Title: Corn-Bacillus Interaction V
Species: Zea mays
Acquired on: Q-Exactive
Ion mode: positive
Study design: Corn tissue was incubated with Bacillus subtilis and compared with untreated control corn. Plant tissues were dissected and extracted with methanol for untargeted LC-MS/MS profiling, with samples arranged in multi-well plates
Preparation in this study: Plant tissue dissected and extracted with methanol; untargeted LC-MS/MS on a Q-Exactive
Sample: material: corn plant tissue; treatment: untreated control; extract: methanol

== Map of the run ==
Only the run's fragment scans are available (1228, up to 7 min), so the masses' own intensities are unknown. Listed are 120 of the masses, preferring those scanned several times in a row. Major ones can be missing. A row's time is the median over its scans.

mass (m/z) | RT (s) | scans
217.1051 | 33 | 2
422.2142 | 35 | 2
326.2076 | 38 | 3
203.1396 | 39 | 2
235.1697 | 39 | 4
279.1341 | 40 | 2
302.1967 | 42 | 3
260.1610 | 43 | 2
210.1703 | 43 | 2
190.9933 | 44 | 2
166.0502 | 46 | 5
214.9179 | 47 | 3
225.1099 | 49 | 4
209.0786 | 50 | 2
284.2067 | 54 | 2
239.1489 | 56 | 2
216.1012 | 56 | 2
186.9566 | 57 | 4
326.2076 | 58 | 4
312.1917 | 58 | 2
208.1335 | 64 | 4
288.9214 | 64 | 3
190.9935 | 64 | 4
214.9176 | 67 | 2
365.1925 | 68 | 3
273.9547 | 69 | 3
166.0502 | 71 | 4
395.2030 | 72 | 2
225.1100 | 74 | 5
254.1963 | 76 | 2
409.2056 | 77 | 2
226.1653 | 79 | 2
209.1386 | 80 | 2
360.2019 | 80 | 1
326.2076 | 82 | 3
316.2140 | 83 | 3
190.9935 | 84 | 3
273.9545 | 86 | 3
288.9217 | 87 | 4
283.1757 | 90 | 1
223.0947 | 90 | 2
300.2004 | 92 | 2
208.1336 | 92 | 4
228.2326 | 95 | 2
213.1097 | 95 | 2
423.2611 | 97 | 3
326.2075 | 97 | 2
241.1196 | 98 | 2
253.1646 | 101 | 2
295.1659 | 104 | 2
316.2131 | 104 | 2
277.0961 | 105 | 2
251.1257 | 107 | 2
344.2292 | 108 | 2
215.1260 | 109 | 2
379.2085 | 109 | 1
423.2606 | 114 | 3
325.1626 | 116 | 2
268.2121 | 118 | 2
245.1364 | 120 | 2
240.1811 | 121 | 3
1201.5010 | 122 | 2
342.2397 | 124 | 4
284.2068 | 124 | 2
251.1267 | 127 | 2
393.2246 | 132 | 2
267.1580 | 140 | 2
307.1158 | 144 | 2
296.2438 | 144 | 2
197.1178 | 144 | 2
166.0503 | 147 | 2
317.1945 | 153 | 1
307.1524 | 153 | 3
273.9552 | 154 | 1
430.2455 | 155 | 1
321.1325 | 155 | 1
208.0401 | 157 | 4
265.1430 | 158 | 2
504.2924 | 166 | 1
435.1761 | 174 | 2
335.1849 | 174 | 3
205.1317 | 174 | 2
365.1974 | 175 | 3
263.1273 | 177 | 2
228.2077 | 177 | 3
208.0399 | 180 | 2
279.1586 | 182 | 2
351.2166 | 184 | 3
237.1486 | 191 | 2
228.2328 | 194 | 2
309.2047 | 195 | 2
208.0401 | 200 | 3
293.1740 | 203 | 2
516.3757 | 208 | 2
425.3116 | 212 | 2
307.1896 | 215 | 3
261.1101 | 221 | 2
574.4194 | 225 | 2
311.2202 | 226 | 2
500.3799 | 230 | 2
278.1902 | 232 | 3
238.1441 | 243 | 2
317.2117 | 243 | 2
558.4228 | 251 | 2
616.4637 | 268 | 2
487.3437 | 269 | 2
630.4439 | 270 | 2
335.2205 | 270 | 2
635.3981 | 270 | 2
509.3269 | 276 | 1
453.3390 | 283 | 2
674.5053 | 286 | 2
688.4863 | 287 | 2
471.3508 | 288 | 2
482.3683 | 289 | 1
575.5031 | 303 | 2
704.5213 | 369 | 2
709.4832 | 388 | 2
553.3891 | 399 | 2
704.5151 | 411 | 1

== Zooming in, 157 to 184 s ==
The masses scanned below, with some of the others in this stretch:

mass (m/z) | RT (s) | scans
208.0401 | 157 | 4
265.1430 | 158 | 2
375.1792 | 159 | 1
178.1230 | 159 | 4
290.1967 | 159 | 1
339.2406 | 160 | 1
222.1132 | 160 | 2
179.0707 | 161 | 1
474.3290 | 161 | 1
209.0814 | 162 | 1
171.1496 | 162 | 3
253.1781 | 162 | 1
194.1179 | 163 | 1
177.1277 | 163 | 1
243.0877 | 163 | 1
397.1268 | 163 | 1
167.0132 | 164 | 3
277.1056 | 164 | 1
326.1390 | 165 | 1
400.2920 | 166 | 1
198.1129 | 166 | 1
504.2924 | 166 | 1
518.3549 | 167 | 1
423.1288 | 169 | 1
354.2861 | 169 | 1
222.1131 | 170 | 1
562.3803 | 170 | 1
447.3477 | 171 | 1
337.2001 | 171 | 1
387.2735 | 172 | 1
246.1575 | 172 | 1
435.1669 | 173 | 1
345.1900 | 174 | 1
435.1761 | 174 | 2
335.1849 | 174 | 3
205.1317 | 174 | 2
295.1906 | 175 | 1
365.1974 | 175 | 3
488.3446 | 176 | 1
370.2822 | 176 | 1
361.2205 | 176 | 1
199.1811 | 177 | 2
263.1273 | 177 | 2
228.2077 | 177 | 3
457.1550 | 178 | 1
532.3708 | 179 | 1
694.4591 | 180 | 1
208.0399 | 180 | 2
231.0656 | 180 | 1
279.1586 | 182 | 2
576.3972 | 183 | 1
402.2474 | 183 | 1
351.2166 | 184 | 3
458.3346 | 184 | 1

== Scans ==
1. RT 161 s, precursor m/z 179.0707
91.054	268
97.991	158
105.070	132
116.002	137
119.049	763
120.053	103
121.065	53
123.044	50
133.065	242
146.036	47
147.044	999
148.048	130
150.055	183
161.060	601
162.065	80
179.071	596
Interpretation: Tentative: Coniferyl aldehyde (C10H10O3, [M+H]+), COc1cc(C=CC=O)ccc1O, or a close isomer. Class: Benzenoids / Phenols.
Peaks:
  179.071 = C10H11O3+ precursor
  161.060 = C10H9O2+
  147.044 = C9H7O2+
  133.065 = C9H9O+
  123.044 = C7H7O2+
  119.049 = C8H7O+
  105.070 = C8H9+
  91.054 = C7H7+

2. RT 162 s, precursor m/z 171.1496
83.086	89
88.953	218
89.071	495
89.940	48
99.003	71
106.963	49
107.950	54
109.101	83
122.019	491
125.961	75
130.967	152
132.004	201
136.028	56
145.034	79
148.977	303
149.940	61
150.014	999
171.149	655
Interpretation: Ion formula probably C9H19N2O+. This spectrum alone may not be enough to confirm it. Much of the strong signal is not assigned to this ion.

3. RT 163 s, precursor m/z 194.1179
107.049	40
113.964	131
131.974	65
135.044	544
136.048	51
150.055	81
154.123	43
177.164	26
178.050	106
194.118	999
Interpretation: Ion C11H16NO2+, likely [M+H]+ of C11H15NO2; structure open.
Peaks:
  194.118 = C11H16NO2+ precursor
  150.055 = C8H8NO2+
  135.044 = C8H7O2+
  107.049 = C7H7O+

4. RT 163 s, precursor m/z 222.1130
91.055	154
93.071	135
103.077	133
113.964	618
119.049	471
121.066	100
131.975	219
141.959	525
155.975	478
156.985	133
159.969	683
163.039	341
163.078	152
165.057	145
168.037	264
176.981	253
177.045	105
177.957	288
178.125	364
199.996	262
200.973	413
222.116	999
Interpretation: Mass differences fit C3H9N to 163.039, C5H7NO3 to 93.071. Fragments with one fitting formula: 93.071 C7H9+, 91.055 C7H7+. Commonly read as 91.055 (benzyl or tropylium), though other structures fit. No confident formula. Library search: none.

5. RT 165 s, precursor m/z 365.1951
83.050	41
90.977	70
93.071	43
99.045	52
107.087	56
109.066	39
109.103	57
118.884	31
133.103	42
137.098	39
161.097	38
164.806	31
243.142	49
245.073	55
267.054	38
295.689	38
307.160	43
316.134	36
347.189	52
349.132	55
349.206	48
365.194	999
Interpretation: Ion formula probably C20H29O6+. This scan alone may not settle the call.

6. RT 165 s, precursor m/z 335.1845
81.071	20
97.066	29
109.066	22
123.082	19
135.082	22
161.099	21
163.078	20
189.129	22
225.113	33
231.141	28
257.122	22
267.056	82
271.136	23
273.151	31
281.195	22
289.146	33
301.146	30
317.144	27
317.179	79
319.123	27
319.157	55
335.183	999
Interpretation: Ion formula probably C17H28NaO5+. This ion alone may not settle the call.

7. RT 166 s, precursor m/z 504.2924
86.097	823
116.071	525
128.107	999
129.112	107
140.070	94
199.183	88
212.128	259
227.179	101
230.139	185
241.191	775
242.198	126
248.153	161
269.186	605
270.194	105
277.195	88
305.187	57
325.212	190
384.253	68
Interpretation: Ion C23H42N3O9+, likely [M+H]+ of C23H41N3O9; structure open. Class: Carboxylic acids and derivatives.
Peaks:
  325.212 = C17H29N2O4+
  277.195 = C21H25+
  269.186 = C14H25N2O3+
  248.153 = C14H20N2O2+•
  241.191 = C13H25N2O2+
  230.139 = C11H20NO4+
  227.179 = C17H23+
  212.128 = C11H18NO3+
  140.070 = C7H10NO2+
  128.107 = C7H14NO+
  116.071 = C5H10NO2+
  86.097 = C5H12N+

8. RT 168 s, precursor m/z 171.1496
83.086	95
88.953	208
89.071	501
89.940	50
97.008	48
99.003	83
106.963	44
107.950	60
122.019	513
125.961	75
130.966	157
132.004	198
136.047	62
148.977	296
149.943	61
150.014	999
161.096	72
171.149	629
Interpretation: Ion formula probably C9H19N2O+. This spectrum alone may not be enough to confirm it. Much of the strong signal is not assigned to this ion.

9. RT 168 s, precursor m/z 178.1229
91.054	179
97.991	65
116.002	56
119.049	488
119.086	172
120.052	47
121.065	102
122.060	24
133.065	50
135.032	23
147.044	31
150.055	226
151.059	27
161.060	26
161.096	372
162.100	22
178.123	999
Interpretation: Ion formula probably C11H16NO+.
Peaks:
  178.123 = C11H16NO+ precursor
  161.096 = C11H13O+
  133.065 = C9H9O+
  122.060 = C7H8NO+
  121.065 = C8H9O+
  119.086 = C9H11+
  119.049 = C8H7O+
  91.054 = C7H7+

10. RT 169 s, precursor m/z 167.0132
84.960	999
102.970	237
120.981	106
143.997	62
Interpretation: Reads as inorganic or metal-containing ion.

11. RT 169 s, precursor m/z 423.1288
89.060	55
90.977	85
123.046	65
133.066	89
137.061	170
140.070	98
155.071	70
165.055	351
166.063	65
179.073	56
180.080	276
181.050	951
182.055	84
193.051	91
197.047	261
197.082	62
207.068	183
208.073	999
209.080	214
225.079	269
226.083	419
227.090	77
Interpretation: Ion C20H23O10+, likely [M+H]+ of C20H22O10; structure open.
Possible structures for C20H22O10 [M+H]+ (probability):
  COc1cc(C(=O)C(CO)Oc2c(OC)cc(C(=O)O)cc2OC)cc(OC)c1O 0.47
  none of these 0.53
Peaks:
  227.090 = C11H15O5+
  226.083 = C11H14O5+•
  209.080 = C11H13O4+
  208.073 = C11H12O4+•
  197.082 = C10H13O4+
  181.050 = C9H9O4+
  165.055 = C9H9O3+
  155.071 = C8H11O3+
  137.061 = C8H9O2+
  89.060 = C4H9O2+

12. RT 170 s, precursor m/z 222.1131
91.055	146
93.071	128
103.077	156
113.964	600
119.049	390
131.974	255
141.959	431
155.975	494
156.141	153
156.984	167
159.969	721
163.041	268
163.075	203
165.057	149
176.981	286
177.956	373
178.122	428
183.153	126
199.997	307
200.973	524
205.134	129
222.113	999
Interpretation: Ion formula C12H16NO3+; adduct and structure open. This scan alone may not settle the call. Much of the strong signal is not assigned to this ion.

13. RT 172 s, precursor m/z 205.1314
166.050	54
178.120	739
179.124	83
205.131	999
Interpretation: Ion formula probably C10H18N2NaO+.
Peaks:
  205.131 = C10H18N2NaO+ precursor
  178.120 = C9H17NNaO+

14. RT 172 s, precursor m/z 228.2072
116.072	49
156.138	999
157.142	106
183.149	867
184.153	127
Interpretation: Ion formula probably C12H26N3O+. This scan alone may not settle the call.
Peaks:
  183.149 = C10H19N2O+
  156.138 = C9H18NO+

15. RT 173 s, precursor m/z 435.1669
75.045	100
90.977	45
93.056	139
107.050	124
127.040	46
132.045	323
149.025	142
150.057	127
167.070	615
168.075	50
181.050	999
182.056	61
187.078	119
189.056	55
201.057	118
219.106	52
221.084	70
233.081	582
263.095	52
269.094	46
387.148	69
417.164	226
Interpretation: Ion C22H27O9+, likely [M+H]+ of C22H26O9; structure open.
Possible structures for C22H26O9 [M+H]+ (probability):
  Ciwujiatone, COc1cc(C(=O)C2COC(c3cc(OC)c(O)c(OC)c3)C2CO)cc(OC)c1O 0.50
  none of these 0.50
Peaks:
  233.081 = C13H13O4+
  181.050 = C9H9O4+
  167.070 = C9H11O3+
  107.050 = C7H7O+
  93.056 = C3H9O3+
  75.045 = C3H7O2+

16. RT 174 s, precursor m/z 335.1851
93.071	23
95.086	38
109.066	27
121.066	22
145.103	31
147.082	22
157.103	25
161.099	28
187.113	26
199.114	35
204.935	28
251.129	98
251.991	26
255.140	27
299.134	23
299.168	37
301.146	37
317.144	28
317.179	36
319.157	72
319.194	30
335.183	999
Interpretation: Fragments with one fitting formula: 121.066 C8H9O+, 109.066 C7H9O+, 95.086 C7H11+, 93.071 C7H9+. No confident formula. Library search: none.

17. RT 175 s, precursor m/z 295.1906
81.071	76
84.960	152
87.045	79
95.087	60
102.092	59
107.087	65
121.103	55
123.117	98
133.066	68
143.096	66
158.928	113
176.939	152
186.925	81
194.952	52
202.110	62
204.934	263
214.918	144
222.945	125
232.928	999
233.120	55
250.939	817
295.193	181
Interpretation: Ion formula probably C17H27O4+. This ion alone may not settle the call. Much of the strong signal is not assigned to this ion.

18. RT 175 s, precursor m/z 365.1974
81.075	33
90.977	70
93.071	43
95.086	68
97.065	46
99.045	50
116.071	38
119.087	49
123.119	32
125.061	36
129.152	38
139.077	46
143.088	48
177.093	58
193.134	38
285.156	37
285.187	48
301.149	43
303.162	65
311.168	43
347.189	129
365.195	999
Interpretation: Ion formula C20H29O6+; adduct and structure open. This scan alone may not settle the call.

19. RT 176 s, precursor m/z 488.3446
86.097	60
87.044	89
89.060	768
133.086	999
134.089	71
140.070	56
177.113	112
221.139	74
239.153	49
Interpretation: Ion C22H50NO10+, likely [M+NH4]+ of C22H46O10; structure open.
Possible structures for C22H46O10 [M+NH4]+ (probability):
  CCCCC(O)COCCOCCOCCOCCOCCOCCOCCOCCO 0.17
  CC(C)CC(O)COCCOCCOCCOCCOCCOCCOCCOCCO 0.04
  CCC(C)C(O)COCCOCCOCCOCCOCCOCCOCCOCCO 0.04
  CCCCOCCOCCOCCOCCOCCOCCOCCOCCOCCO 0.04
  none of these 0.71
Peaks:
  221.139 = C10H21O5+
  177.113 = C8H17O4+
  133.086 = C6H13O3+
  89.060 = C4H9O2+
  87.044 = C4H7O2+

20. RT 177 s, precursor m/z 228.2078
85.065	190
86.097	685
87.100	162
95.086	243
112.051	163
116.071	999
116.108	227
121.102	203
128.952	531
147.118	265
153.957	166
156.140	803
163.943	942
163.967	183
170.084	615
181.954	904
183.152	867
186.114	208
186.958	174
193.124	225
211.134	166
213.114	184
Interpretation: Ion formula probably C12H26N3O+. This scan alone may not settle the call.

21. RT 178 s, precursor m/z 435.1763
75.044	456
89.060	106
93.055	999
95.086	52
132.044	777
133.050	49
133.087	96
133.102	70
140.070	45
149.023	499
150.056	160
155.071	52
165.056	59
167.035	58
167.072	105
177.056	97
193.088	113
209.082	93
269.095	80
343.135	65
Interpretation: Ion C21H27N2O8+, likely [M+H]+ of C21H26N2O8; structure open. Class: Benzene and substituted derivatives.
Possible structures for C21H26N2O8 [M+H]+ (probability):
  O=C(Nc1ccc(Cc2ccc(NC(=O)OCC(O)CO)cc2)cc1)OCC(O)CO (in silico) 0.20
  O=C(Nc1ccc(Cc2ccc(NC(=O)OC(CO)CO)cc2)cc1)OC(CO)CO 0.03
  none of these 0.77
Peaks:
  269.095 = C20H13O+
  209.082 = C11H13O4+
  193.088 = C14H11N+•
  167.072 = C12H9N+•
  155.071 = C8H11O3+
  150.056 = C8H8NO2+
  149.023 = C8H5O3+
  140.070 = C7H10NO2+
  133.102 = C10H13+
  133.087 = C6H13O3+
  132.044 = C8H6NO+
  95.086 = C7H11+
  93.055 = C3H9O3+
  89.060 = C4H9O2+
  75.044 = C3H7O2+

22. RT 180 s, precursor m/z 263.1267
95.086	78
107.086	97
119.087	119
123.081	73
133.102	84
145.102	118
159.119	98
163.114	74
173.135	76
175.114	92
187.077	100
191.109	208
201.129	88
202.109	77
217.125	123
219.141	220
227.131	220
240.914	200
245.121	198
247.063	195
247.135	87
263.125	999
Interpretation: Fragments with one fitting formula: 133.102 C10H13+, 123.081 C8H11O+, 119.087 C9H11+, 107.086 C8H11+, 95.086 C7H11+. No confident formula. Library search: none.

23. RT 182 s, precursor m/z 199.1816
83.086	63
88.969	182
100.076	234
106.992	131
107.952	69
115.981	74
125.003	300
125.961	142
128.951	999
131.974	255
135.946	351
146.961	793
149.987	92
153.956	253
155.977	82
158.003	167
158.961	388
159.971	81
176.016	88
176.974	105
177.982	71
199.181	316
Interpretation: Ion formula probably C11H23N2O+. This spectrum alone may not be enough to confirm it. Much of the strong signal is not assigned to this ion.

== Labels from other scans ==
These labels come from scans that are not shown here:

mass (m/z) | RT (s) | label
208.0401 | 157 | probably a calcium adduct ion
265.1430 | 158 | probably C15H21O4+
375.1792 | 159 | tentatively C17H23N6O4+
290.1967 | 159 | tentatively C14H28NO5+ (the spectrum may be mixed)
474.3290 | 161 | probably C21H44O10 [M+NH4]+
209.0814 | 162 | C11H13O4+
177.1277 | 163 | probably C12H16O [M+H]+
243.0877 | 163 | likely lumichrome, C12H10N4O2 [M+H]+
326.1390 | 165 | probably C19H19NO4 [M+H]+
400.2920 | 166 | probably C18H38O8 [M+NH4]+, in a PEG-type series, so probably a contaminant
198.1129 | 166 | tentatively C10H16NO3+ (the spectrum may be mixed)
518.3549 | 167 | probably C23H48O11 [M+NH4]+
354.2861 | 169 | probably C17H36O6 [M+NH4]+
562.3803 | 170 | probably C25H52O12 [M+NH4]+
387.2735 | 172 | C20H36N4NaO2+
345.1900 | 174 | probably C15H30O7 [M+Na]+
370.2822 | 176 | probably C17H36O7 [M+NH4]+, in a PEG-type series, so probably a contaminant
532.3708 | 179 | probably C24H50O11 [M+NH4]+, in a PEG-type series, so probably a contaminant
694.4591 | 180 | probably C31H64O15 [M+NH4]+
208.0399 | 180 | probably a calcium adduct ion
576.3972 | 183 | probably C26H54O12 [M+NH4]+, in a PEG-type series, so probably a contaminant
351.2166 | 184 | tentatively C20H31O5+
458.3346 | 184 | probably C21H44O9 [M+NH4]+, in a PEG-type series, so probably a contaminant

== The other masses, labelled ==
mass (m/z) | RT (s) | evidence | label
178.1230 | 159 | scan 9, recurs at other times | tentatively C11H16NO+ (perhaps background, or a peak's tail)
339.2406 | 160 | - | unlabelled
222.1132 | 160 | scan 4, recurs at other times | unlabelled (perhaps background, or a peak's tail)
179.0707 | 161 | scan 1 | tentatively Coniferyl aldehyde or an isomer, C10H10O3 [M+H]+
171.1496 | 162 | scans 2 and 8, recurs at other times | tentatively C9H19N2O+ (the spectrum may be mixed) (perhaps background, or a peak's tail)
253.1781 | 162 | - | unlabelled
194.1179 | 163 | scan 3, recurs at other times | probably C11H15NO2 [M+H]+ (perhaps background, or a peak's tail)
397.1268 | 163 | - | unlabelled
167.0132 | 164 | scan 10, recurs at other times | probably an inorganic or metal-containing ion (perhaps background, or a peak's tail)
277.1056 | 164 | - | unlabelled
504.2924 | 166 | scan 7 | probably C23H41N3O9 [M+H]+
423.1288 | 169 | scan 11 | probably C20H22O10 [M+H]+
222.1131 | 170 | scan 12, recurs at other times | probably C12H16NO3+ (the spectrum may be mixed) (perhaps background, or a peak's tail)
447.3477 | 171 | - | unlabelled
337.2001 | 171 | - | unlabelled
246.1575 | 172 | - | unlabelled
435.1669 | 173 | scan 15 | probably C22H26O9 [M+H]+
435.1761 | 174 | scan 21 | probably C21H26N2O8 [M+H]+
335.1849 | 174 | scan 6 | tentatively C17H28NaO5+
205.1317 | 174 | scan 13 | tentatively C10H18N2NaO+
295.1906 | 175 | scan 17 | tentatively C17H27O4+ (the spectrum may be mixed)
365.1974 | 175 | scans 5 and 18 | tentatively C20H29O6+
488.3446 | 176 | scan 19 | probably C22H46O10 [M+NH4]+, in a PEG-type series, so probably a contaminant
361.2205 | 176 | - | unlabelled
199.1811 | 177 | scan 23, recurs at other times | tentatively C11H23N2O+ (the spectrum may be mixed) (perhaps background, or a peak's tail)
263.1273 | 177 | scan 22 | unlabelled
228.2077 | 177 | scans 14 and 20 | tentatively C12H26N3O+
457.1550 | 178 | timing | probably [M+Na]+ of the molecule that gives 435.1761 (C21H26N2O8)
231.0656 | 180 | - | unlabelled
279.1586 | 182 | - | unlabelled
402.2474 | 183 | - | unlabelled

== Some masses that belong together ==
- At 174 s, 2 masses probably come from one molecule, C21H26N2O8: 435.1761 [M+H]+ and 457.1550 [M+Na]+.